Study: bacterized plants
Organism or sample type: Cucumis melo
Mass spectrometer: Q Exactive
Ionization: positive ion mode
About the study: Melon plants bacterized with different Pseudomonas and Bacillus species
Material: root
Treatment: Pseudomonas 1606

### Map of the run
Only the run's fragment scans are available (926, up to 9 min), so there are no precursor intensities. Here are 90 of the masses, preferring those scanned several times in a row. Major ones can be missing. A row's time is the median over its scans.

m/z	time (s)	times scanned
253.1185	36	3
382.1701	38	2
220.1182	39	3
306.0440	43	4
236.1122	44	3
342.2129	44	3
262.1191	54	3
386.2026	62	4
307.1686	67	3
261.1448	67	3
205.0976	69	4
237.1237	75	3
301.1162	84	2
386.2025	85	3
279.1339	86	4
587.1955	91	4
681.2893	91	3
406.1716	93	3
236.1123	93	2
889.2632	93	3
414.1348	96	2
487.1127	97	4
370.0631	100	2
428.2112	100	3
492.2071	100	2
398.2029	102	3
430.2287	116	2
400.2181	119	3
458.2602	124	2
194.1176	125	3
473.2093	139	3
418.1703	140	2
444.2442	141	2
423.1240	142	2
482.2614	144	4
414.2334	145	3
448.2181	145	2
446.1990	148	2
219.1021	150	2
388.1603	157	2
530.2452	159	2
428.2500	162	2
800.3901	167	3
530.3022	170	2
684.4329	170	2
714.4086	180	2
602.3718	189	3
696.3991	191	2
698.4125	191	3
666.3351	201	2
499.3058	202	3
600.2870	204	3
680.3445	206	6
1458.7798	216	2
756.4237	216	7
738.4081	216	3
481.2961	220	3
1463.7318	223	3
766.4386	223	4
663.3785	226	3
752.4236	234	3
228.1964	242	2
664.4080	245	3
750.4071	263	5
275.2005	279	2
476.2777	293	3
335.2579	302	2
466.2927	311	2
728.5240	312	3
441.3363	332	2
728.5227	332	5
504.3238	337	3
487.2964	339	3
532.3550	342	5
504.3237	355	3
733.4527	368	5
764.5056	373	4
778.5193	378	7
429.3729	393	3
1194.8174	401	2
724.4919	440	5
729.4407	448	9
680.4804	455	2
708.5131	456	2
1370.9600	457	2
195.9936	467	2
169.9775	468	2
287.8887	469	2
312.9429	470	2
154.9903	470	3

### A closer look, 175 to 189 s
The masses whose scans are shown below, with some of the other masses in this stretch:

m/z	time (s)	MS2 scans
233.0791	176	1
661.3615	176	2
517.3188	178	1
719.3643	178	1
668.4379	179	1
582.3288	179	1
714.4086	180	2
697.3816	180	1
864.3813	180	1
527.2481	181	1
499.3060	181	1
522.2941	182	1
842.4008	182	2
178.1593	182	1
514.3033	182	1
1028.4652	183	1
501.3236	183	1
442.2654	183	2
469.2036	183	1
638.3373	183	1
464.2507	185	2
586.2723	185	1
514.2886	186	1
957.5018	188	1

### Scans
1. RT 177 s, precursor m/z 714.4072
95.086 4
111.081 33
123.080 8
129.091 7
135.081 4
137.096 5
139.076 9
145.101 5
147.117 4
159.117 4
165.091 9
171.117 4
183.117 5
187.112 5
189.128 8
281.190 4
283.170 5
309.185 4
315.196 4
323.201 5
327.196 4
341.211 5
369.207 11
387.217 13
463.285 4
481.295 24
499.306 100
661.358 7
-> Ion formula C36H60NO13+; adduct and structure open. Some main peaks are unassigned, so the spectrum may be mixed.

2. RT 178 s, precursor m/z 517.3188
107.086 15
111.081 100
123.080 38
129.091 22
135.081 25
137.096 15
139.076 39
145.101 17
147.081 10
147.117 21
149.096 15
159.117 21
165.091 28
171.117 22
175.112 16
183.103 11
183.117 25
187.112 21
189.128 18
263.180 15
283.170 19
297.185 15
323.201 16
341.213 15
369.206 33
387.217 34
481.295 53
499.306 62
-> Tentative: Cucurbitacin D (C30H44O7, [M+H]+), C1(O)CC2(C)C3CC=C4C(CC(O)C(=O)C4(C)C)C3(C)C(=O)CC2(C)C1C(C)(O)C(=O)C=CC(C)(C)O, or a close isomer. The isomer 3-Epi-Isocucurbitacin D (CC(C)(O)C=CC(=O)C(C)(O)C1C(O)CC2(C)C3CC=C4C(CC(=O)C(O)C4(C)C)C3(C)C(=O)CC12C) fits about as well.
Fragment ions:
107.086 = C8H11+
111.081 = C7H11O+
123.080 = C8H11O+
135.081 = C9H11O+
137.096 = C9H13O+
139.076 = C8H11O2+
145.101 = C11H13+
147.081 = C10H11O+
147.117 = C11H15+
149.096 = C10H13O+
159.117 = C12H15+
165.091 = C10H13O2+
171.117 = C13H15+
175.112 = C12H15O+
187.112 = C13H15O+
189.128 = C13H17O+
369.206 = C23H29O4+
387.217 = C23H31O5+
481.295 = C30H41O5+ loss of 2 H2O
499.306 = C30H43O6+ loss of H2O

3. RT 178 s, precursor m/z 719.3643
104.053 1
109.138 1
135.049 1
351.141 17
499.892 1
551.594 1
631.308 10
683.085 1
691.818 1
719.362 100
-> Best ion formula, uncertain: C36H56NaO13+.
Possible structures for C36H56O13 [M+Na]+ (probability):
0.39 CC1(C)C(=O)C(OC2OC(CO)C(O)C(O)C2O)CC2C1=CCC1C2(C)C(=O)CC2(C)C(C(C)(O)C(=O)CC(O)C(C)(C)O)C(O)CC12C
0.61 something else
Fragment ions:
351.141 = C16H24NaO7+
719.362 = C36H56NaO13+ (precursor)

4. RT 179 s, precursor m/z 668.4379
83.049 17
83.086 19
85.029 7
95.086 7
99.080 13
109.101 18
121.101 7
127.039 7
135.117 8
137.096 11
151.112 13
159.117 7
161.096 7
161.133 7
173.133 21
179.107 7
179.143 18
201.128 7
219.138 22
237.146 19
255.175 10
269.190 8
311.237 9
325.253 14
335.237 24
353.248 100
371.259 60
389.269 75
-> Ion C36H62NO10+, likely [M+NH4]+ of C36H58O10; structure open.
Fragment ions:
83.049 = C5H7O+
83.086 = C6H11+
85.029 = C4H5O2+
95.086 = C7H11+
99.080 = C6H11O+
109.101 = C8H13+
121.101 = C9H13+
127.039 = C6H7O3+
135.117 = C10H15+
137.096 = C9H13O+
151.112 = C10H15O+
159.117 = C12H15+
161.096 = C11H13O+
161.133 = C12H17+
173.133 = C13H17+
179.107 = C11H15O2+
179.143 = C12H19O+
201.128 = C14H17O+
219.138 = C14H19O2+
255.175 = C18H23O+
269.190 = C19H25O+
311.237 = C22H31O+
325.253 = C23H33O+
335.237 = C24H31O+
353.248 = C24H33O2+
371.259 = C24H35O3+
389.269 = C24H37O4+

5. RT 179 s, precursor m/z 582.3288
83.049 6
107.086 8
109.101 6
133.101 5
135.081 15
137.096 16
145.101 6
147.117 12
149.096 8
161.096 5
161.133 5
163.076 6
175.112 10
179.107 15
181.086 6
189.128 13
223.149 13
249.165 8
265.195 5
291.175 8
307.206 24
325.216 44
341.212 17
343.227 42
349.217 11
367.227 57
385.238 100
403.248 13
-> Tentatively CC(=O)C1C(O)CC2(C)C3CC=C4C(CC(OC5OC(CO)C(O)C(O)C5O)C(=O)C4(C)C)C3(C)C(=O)CC12C or a related isomer (C30H44O10, [M+NH4]+).
Possible structures for C30H44O10 [M+NH4]+ (probability):
0.39 CC(=O)C1C(O)CC2(C)C3CC=C4C(CC(OC5OC(CO)C(O)C(O)C5O)C(=O)C4(C)C)C3(C)C(=O)CC12C
0.61 something else
Fragment ions:
83.049 = C5H7O+
107.086 = C8H11+
109.101 = C8H13+
133.101 = C10H13+
135.081 = C9H11O+
137.096 = C9H13O+
145.101 = C11H13+
147.117 = C11H15+
149.096 = C10H13O+
161.096 = C11H13O+
161.133 = C12H17+
163.076 = C10H11O2+
175.112 = C12H15O+
179.107 = C11H15O2+
181.086 = C10H13O3+
189.128 = C13H17O+
223.149 = C17H19+
249.165 = C19H21+
265.195 = C20H25+
291.175 = C21H23O+
307.206 = C22H27O+
325.216 = C22H29O2+
341.212 = C22H29O3+
343.227 = C22H31O3+
385.238 = C24H33O4+
403.248 = C24H35O5+

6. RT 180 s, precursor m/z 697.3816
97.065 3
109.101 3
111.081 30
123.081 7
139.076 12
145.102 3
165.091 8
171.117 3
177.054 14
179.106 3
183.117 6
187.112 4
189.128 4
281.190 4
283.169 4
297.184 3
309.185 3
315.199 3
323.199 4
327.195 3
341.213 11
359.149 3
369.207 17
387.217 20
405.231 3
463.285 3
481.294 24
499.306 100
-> Ion C36H57O13+, likely [M+H]+ of C36H56O13; structure open.
Fragment ions:
111.081 = C7H11O+
123.081 = C8H11O+
139.076 = C8H11O2+
165.091 = C10H13O2+
177.054 = C10H9O3+
183.117 = C14H15+
341.213 = C22H29O3+
369.207 = C23H29O4+
387.217 = C23H31O5+
499.306 = C30H43O6+

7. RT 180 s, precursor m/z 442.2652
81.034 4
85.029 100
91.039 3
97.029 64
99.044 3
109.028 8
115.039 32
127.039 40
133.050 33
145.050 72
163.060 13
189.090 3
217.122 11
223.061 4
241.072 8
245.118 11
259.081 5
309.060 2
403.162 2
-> [M+NH4]+ of C19H36O10: CCCCCCCCOC1OC(COC2OCC(O)C(O)C2O)C(O)C(O)C1O, or an isomer much like it.
Possible structures for C19H36O10 [M+NH4]+ (probability):
0.14 CCCCCCCCOC1OC(COC2OCC(O)C(O)C2O)C(O)C(O)C1O
0.86 something else
Fragment ions:
85.029 = C4H5O2+
97.029 = C5H5O2+
109.028 = C6H5O2+
115.039 = C5H7O3+
127.039 = C6H7O3+
133.050 = C5H9O4+
145.050 = C6H9O4+
163.060 = C6H11O5+
217.122 = C14H17O2+
241.072 = C11H13O6+

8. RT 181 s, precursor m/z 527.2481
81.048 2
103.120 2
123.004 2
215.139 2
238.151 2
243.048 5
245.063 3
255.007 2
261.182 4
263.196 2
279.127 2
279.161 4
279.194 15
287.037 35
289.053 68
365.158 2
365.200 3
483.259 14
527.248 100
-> Ion C24H40NaO11+, likely [M+Na]+ of C24H40O11; structure open.
Fragment ions:
243.048 = C8H12NaO7+
245.063 = C8H14NaO7+
261.182 = C15H26NaO2+
279.161 = C16H23O4+
287.037 = C9H12NaO9+
289.053 = C9H14NaO9+
483.259 = C23H40NaO9+ loss of CO2
527.248 = C24H40NaO11+ (precursor)

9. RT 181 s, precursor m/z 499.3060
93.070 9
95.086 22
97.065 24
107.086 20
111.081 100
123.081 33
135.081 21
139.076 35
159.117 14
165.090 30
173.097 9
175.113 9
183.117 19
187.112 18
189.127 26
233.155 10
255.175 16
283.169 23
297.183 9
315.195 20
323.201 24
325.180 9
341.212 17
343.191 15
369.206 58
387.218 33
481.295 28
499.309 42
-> Elutes with scan 2, and the two masses fit one molecule, C30H44O7, as [M+H]+ there and [M+H-H2O]+ here. The ion is then C30H43O6+.
Fragment ions:
93.070 = C7H9+
95.086 = C7H11+
97.065 = C6H9O+
107.086 = C8H11+
111.081 = C7H11O+
123.081 = C8H11O+
135.081 = C9H11O+
139.076 = C8H11O2+
159.117 = C12H15+
165.090 = C10H13O2+
173.097 = C12H13O+
175.113 = C12H15O+
183.117 = C14H15+
187.112 = C13H15O+
189.127 = C13H17O+
233.155 = C15H21O2+
255.175 = C18H23O+
283.169 = C19H23O2+
297.183 = C20H25O2+
315.195 = C20H27O3+
323.201 = C22H27O2+
325.180 = C21H25O3+
341.212 = C22H29O3+
343.191 = C21H27O4+
369.206 = C23H29O4+
387.218 = C23H31O5+
481.295 = C30H41O5+ loss of H2O
499.309 = C30H43O6+ (precursor)

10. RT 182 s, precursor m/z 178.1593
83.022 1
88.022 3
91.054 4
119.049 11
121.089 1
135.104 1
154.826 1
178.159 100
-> Best ion formula, uncertain: C12H20N+.

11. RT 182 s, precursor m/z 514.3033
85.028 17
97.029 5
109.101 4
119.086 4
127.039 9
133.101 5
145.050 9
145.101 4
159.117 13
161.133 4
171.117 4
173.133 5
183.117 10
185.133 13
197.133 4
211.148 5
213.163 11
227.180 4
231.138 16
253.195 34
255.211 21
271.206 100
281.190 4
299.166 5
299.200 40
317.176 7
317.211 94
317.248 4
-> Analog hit: a known compound | CC1(CCOC2OC(CO)C(O)C(O)C2O)CCC23OC2(C1)C(O)CC1C(C)(C(=O)O)CCCC13C | [M+NH4]+ | delta -18.0106 | -H2O. 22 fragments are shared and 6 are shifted. That gives C26H44NO9+. Treat the relationship as a lead only.
Fragment ions:
85.028 = C4H5O2+
109.101 = C8H13+
119.086 = C9H11+
133.101 = C10H13+
145.101 = C11H13+
159.117 = C12H15+
161.133 = C12H17+
171.117 = C13H15+
173.133 = C13H17+
183.117 = C14H15+
185.133 = C14H17+
197.133 = C15H17+
211.148 = C16H19+
227.180 = C17H23+
253.195 = C19H25+
255.211 = C19H27+
271.206 = C19H27O+
281.190 = C20H25O+
317.211 = C20H29O3+

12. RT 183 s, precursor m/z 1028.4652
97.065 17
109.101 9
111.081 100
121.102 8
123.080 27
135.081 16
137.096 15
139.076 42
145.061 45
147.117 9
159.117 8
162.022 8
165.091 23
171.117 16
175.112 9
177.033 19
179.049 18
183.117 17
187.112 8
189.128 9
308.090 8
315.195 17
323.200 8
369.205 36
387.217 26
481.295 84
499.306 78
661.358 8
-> Ion C48H74N3O19S+, likely [M+H]+ of C48H73N3O19S; structure open.
Fragment ions:
97.065 = C6H9O+
109.101 = C8H13+
111.081 = C7H11O+
121.102 = C9H13+
123.080 = C8H11O+
135.081 = C9H11O+
137.096 = C9H13O+
139.076 = C8H11O2+
145.061 = C5H9N2O3+
147.117 = C11H15+
159.117 = C12H15+
162.022 = C5H8NO3S+
165.091 = C10H13O2+
171.117 = C13H15+
175.112 = C12H15O+
183.117 = C14H15+
187.112 = C13H15O+
189.128 = C13H17O+
315.195 = C20H27O3+

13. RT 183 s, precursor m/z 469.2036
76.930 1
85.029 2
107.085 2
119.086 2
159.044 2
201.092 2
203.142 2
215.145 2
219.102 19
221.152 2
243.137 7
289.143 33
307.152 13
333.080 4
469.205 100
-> Comes out with scan 7, and the two masses fit one molecule, C19H36O10, as [M+NH4]+ there and [M+2Na-H]+ here. From this scan alone: Ion C21H34NaO10+, likely [M+Na]+ of C21H34O10; structure open.
Fragment ions:
85.029 = C4H5O2+
107.085 = C8H11+
119.086 = C9H11+
159.044 = C10H7O2+
201.092 = C13H13O2+
215.145 = C15H19O+
219.102 = C13H15O3+
221.152 = C12H22NaO2+
289.143 = C15H22NaO4+
307.152 = C15H24NaO5+
469.205 = C21H34NaO10+ (precursor)

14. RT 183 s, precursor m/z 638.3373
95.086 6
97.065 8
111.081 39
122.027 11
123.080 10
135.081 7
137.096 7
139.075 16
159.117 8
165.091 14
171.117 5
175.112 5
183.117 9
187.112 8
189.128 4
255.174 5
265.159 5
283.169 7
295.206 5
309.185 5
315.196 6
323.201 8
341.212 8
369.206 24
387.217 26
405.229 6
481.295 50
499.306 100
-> Ion C33H52NO9S+, likely [M+H]+ of C33H51NO9S; structure open.
Possible structures for C33H51NO9S [M+H]+ (probability):
0.14 CC1(C)C(=O)C(O)CC2C1=CCC1C2(C)C(=O)CC2(C)C(C(C)(O)C(=O)CC(SCC(N)C(=O)O)C(C)(C)O)C(O)CC12C (in silico)
0.86 something else
Fragment ions:
95.086 = C7H11+
97.065 = C6H9O+
111.081 = C7H11O+
122.027 = C3H8NO2S+
123.080 = C8H11O+
135.081 = C9H11O+
137.096 = C9H13O+
139.075 = C8H11O2+
159.117 = C12H15+
165.091 = C10H13O2+
171.117 = C13H15+
175.112 = C12H15O+
183.117 = C14H15+
187.112 = C13H15O+
189.128 = C13H17O+
255.174 = C18H23O+
265.159 = C19H21O+
283.169 = C19H23O2+
295.206 = C21H27O+
309.185 = C21H25O2+
315.196 = C20H27O3+
323.201 = C22H27O2+
369.206 = C23H29O4+
387.217 = C23H31O5+

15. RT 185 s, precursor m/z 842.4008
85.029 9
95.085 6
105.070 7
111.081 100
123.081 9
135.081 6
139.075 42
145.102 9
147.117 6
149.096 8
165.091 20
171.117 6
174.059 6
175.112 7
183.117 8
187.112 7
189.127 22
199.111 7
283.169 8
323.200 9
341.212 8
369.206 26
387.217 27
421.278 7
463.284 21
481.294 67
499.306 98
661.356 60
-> Best ion formula, uncertain: C41H64NO15S+.
Fragment ions:
85.029 = C4H5O2+
95.085 = C7H11+
105.070 = C8H9+
111.081 = C7H11O+
123.081 = C8H11O+
135.081 = C9H11O+
139.075 = C8H11O2+
145.102 = C11H13+
147.117 = C11H15+
149.096 = C10H13O+
165.091 = C10H13O2+
171.117 = C13H15+
174.059 = C7H12NO2S+
175.112 = C12H15O+
183.117 = C14H15+
187.112 = C13H15O+
189.127 = C13H17O+
199.111 = C14H15O+
283.169 = C19H23O2+
323.200 = C22H27O2+
341.212 = C22H29O3+
369.206 = C23H29O4+
463.284 = C30H39O4+
481.294 = C30H41O5+

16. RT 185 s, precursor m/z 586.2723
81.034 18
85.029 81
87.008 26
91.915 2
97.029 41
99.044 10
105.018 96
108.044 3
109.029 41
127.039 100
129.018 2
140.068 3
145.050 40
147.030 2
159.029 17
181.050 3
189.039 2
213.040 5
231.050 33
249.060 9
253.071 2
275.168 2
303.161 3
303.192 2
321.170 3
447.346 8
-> Ion C24H44NO15+, likely [M+NH4]+ of C24H40O15; structure open.
Fragment ions:
81.034 = C5H5O+
85.029 = C4H5O2+
87.008 = C3H3O3+
97.029 = C5H5O2+
99.044 = C5H7O2+
105.018 = C3H5O4+
109.029 = C6H5O2+
127.039 = C6H7O3+
145.050 = C6H9O4+
159.029 = C6H7O5+
213.040 = C9H9O6+
231.050 = C9H11O7+
249.060 = C9H13O8+

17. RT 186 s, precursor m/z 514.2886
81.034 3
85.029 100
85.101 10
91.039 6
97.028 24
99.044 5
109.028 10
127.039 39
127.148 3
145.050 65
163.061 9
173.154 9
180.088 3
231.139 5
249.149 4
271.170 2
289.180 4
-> Best ion formula, uncertain: C30H41O7+. The selected precursor is its M+1 isotope peak.

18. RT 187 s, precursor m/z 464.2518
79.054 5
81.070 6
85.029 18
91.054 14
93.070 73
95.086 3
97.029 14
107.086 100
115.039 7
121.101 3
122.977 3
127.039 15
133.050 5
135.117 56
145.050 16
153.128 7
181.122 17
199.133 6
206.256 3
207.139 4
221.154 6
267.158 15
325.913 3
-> C21H34O10, [M+NH4]+: CC1(C)C2CC=C(COC3OC(COC4OCC(O)(CO)C4O)C(O)C(O)C3O)C1C2 or an isomer (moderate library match). Ambiguous: [(1S,5R)-6,6-Dimethylbicyclo[3.1.1]hept-2-en-2-yl]methyl 6-O-alpha-L-arabinopyranosyl-beta-D-glucopyranoside (CC1(C)C2CC=C(COC3OC(COC4OCC(O)C(O)C4O)C(O)C(O)C3O)C1C2) fits too.
Fragment ions:
79.054 = C6H7+
85.029 = C4H5O2+
91.054 = C7H7+
93.070 = C7H9+
95.086 = C7H11+
97.029 = C5H5O2+
107.086 = C8H11+
115.039 = C5H7O3+
127.039 = C6H7O3+
133.050 = C5H9O4+
135.117 = C10H15+
145.050 = C6H9O4+
153.128 = C10H17O+
267.158 = C15H23O4+

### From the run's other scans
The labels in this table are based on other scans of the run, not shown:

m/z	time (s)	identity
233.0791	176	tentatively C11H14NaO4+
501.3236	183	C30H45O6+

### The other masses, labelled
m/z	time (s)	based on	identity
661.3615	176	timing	probably [M+H-2H2O]+ of the molecule that gives 697.3816 (C36H56O13)
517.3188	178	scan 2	tentatively Cucurbitacin D or an isomer, C30H44O7 [M+H]+
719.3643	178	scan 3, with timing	probably [M+Na]+ of the molecule that gives 697.3816 (C36H56O13)
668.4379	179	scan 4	probably C36H58O10 [M+NH4]+
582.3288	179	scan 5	tentatively CC(=O)C1C(O)CC2(C)C3CC=C4C(CC(OC5OC(CO)C(O)C(O)C5O)C(=O)C4(C)C)C3(C)C(=O)CC12C or an isomer, C30H44O10 [M+NH4]+
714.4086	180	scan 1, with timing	probably [M+NH4]+ of the molecule that gives 697.3816 (C36H56O13)
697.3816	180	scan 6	probably C36H56O13 [M+H]+
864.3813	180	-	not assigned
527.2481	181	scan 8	probably C24H40O11 [M+Na]+
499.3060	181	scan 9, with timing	probably [M+H-H2O]+ of the molecule that gives 517.3188 (tentatively Cucurbitacin D or an isomer)
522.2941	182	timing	probably [M+NH4]+ of the molecule that gives 527.2481 (C24H40O11)
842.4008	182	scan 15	tentatively C41H64NO15S+
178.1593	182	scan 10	tentatively C12H20N+
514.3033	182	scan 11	C26H44NO9+
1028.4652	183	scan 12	probably C48H73N3O19S [M+H]+
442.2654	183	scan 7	CCCCCCCCOC1OC(COC2OCC(O)C(O)C2O)C(O)C(O)C1O or an isomer, C19H36O10 [M+NH4]+
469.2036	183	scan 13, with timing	probably C21H34O10 [M+Na]+, though it may just be [M+2Na-H]+ of the molecule that gives 442.2654 (CCCCCCCCOC1OC(COC2OCC(O)C(O)C2O)C(O)C(O)C1O or an isomer)
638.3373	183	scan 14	probably C33H51NO9S [M+H]+
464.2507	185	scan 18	tentatively CC1(C)C2CC=C(COC3OC(COC4OCC(O)(CO)C4O)C(O)C(O)C3O)C1C2 or an isomer, C21H34O10 [M+NH4]+
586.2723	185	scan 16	probably C24H40O15 [M+NH4]+
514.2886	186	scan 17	perhaps an isotope peak of C30H41O7+
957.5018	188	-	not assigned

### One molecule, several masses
- At 178 s, 2 masses probably come from one molecule, tentatively Cucurbitacin D or an isomer (C30H44O7): 517.3188 [M+H]+ and 499.3060 [M+H-H2O]+.
- At 180 s, 4 masses probably come from one molecule, C36H56O13: 697.3816 [M+H]+, 719.3643 [M+Na]+, 714.4086 [M+NH4]+ and 661.3615 [M+H-2H2O]+.
- At 181 s, 2 masses probably come from one molecule, C24H40O11: 527.2481 [M+Na]+ and 522.2941 [M+NH4]+.